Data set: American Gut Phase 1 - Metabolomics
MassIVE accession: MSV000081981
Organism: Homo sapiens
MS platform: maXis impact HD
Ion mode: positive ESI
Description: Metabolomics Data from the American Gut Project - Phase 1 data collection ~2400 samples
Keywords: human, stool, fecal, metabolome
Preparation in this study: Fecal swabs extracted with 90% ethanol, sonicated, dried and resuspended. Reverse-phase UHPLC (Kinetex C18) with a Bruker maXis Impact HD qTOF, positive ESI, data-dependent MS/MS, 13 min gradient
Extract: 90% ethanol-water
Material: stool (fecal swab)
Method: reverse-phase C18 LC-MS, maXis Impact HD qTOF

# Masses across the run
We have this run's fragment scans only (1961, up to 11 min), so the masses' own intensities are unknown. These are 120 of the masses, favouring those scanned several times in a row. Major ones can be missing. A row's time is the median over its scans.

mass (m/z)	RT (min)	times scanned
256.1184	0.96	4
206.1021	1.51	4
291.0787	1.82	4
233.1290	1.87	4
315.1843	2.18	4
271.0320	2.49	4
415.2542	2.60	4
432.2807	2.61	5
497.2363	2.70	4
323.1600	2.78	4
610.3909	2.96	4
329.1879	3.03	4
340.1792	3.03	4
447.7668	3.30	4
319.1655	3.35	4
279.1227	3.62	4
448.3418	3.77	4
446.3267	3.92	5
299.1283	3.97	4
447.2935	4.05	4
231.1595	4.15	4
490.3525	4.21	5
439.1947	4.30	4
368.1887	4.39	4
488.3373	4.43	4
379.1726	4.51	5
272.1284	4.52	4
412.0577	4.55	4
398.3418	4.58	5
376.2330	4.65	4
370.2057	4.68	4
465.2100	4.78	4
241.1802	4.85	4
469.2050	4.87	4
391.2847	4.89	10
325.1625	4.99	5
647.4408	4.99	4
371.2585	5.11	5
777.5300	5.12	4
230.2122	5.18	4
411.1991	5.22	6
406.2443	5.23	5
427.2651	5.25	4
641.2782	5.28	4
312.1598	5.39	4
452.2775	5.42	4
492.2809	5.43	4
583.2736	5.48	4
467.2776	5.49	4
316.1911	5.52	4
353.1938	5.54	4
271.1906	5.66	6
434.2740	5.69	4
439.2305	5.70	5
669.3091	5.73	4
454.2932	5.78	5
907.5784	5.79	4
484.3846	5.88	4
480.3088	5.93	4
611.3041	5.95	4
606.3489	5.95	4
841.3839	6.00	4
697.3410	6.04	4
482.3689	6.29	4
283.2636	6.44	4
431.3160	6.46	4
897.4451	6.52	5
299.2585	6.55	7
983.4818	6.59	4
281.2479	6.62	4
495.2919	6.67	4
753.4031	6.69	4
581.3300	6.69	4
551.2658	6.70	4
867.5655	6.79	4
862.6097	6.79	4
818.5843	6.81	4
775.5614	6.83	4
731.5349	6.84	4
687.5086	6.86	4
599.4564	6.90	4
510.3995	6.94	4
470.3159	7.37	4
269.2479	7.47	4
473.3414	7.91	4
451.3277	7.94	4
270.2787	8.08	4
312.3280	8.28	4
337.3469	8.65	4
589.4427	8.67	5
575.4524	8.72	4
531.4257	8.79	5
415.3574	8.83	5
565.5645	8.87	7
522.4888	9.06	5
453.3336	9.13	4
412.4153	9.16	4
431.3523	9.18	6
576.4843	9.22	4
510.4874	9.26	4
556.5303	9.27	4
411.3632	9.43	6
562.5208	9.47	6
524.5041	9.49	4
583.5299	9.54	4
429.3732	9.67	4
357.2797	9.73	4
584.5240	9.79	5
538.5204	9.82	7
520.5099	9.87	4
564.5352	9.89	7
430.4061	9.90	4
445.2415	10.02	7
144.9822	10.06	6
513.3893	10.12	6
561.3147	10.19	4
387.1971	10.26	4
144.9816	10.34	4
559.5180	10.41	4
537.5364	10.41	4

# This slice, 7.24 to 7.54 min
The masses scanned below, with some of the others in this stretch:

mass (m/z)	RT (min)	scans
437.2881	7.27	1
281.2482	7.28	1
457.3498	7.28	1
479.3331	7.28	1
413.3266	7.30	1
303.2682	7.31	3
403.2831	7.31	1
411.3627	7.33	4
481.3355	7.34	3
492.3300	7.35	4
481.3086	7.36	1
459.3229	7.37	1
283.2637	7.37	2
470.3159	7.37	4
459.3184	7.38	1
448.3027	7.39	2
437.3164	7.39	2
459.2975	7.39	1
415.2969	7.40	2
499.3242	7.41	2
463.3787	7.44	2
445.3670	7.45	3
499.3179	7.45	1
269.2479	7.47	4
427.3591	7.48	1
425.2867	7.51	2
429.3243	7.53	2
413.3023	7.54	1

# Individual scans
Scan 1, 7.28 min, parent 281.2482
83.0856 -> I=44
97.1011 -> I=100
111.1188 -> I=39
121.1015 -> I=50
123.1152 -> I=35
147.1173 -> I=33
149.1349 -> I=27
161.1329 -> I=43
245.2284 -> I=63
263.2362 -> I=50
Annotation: Ion formula C18H33O2+; adduct and structure open.

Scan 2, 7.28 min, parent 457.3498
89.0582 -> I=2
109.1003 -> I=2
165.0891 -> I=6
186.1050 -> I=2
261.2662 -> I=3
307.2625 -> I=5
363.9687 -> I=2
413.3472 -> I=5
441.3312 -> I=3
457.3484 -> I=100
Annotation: Ion formula C24H50NaO6+; adduct and structure open. Another ion of the same compound would help confirm this.

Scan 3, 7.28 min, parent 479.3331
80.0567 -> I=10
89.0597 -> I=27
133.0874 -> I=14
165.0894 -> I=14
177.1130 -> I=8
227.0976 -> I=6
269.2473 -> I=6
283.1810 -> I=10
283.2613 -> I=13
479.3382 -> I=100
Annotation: By mass alone: 89.0597 C4H9O2+.

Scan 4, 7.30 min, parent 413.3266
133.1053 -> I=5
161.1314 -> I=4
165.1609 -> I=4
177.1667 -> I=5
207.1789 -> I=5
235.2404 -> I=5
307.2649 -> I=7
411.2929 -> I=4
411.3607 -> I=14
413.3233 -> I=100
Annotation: No confident match or formula.

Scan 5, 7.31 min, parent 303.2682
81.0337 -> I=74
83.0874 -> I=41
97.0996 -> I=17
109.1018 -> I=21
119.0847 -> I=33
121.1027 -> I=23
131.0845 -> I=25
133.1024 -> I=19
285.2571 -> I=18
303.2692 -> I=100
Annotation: Ion formula C21H35O+; adduct and structure open. A better scan would help confirm this. Estimated probability 0.97.
Peak assignments: 81.0337 C5H5O+; 109.1018 C8H13+; 119.0847 C9H11+; 285.2571 C21H33+ (loss of H2O); 303.2692 C21H35O+ precursor
Chance of each structure for C21H34O [M+H]+: CCC1CCC2C3CCC4=CCCCC4(C)C3C(O)CC12C (0.13); CC12CCC(O)CC1=CCC1C2CCC2(C)C1CCC2(C)C (0.08); CCC1CCC2C3CCC4CC(=O)CCC4(C)C3CCC12C (0.05); something else (0.74)

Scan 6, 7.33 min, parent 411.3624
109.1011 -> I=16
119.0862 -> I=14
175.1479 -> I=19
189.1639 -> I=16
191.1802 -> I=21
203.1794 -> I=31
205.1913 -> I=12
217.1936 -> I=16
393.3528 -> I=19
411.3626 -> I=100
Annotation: Likely formula C29H46O ([M+H]+, ion C29H47O+). Estimated probability 0.85. Likely class: Prenol lipids.
Peak assignments: 109.1011 C8H13+; 119.0862 C9H11+; 175.1479 C13H19+; 189.1639 C14H21+; 191.1802 C14H23+; 203.1794 C15H23+; 393.3528 C29H45+ (loss of H2O); 411.3626 C29H47O+ precursor
Chance of each structure for C29H46O [M+H]+: CC1(C)CCC2CCC3(C)C(=CCC4C5(C)CCC(=O)C(C)(C)C5CCC43C)C2C1 (0.29); CC1CCC2(C)CCC3(C)C(=CCC4C5(C)CCC(=O)C(C)C5CCC43C)C2C1C (0.03); something else (0.68)

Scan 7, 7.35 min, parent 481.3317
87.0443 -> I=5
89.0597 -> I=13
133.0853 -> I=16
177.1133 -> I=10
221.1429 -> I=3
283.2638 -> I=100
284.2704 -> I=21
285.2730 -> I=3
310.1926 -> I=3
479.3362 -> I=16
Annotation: By mass alone: 89.0597 C4H9O2+, 87.0443 C4H7O2+.

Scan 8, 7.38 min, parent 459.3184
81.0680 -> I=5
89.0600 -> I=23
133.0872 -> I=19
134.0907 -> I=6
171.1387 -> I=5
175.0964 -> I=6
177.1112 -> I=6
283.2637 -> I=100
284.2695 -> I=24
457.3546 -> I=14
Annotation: By mass alone: 171.1387 C10H19O2+, 89.0600 C4H9O2+.

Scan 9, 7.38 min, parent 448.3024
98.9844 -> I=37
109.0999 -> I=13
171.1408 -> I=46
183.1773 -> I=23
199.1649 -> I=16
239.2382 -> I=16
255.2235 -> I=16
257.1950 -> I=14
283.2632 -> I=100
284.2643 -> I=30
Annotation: Not annotated.

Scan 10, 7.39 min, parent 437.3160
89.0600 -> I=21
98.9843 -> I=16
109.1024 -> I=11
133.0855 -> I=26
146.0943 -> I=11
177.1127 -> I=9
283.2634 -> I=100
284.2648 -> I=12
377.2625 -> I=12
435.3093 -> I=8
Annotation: Best ion formula, uncertain: C28H41N2O2+. A better scan would help confirm this. Estimated probability 0.83.
Peak assignments: 283.2634 C18H35O2+

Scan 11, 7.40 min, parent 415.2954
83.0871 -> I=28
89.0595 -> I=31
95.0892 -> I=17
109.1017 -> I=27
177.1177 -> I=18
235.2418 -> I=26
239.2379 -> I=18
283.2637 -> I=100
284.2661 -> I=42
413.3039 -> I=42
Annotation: By mass alone: 109.1017 C8H13+, 89.0595 C4H9O2+.

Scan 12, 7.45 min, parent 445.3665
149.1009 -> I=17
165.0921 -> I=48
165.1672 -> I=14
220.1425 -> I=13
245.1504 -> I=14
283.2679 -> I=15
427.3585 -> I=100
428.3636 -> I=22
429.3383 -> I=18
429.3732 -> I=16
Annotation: Ion formula C29H49O3+; adduct and structure open. A better scan would help confirm this. Estimated probability 0.96.
Peak assignments: 165.0921 C10H13O2+; 427.3585 C29H47O2+ (loss of H2O); 429.3383 C28H45O3+ (loss of CH4)

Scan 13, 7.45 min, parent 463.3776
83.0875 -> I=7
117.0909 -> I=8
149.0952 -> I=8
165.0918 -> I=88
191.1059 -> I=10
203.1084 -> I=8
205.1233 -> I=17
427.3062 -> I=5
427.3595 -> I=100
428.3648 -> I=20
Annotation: Ion formula C29H51O4+; adduct and structure open.

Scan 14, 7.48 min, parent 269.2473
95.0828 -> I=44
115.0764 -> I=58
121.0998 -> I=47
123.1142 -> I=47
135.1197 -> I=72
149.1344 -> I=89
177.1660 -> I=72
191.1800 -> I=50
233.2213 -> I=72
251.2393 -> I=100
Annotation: Ion formula C17H33O2+; adduct and structure open. Much of the strong signal is not assigned to this ion.

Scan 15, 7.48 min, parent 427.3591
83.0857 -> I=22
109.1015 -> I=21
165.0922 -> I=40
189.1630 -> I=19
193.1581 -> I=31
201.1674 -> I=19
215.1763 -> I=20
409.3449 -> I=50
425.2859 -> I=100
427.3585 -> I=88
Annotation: Ion formula C29H47O2+; adduct and structure open. A better scan would help confirm this.

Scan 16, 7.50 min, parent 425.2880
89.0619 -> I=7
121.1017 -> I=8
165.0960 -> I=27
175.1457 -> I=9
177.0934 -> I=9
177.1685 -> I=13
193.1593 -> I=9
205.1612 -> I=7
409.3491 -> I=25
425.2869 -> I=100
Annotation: Best ion formula, uncertain: C22H42NaO6+. A better scan would help confirm this.

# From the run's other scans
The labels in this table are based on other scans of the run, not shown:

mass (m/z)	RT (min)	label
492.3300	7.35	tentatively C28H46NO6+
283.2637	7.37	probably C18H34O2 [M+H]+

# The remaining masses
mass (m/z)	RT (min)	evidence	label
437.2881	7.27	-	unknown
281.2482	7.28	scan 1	probably C18H33O2+
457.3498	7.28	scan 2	probably C24H50NaO6+
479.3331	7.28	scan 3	unknown
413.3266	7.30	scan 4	unknown
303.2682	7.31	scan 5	probably C21H35O+
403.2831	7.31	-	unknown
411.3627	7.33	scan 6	probably C29H46O [M+H]+
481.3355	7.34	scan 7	unknown
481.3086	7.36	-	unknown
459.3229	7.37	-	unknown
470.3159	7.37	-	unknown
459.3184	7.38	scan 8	unknown
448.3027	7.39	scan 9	unknown
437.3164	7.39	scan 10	tentatively C28H41N2O2+
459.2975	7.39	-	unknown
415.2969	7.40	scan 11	unknown
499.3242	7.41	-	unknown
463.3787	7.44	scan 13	probably C29H51O4+
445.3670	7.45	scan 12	probably C29H49O3+
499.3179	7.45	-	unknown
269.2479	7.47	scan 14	probably C17H33O2+ (the spectrum may be mixed)
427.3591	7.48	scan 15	probably C29H47O2+
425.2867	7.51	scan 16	tentatively C22H42NaO6+
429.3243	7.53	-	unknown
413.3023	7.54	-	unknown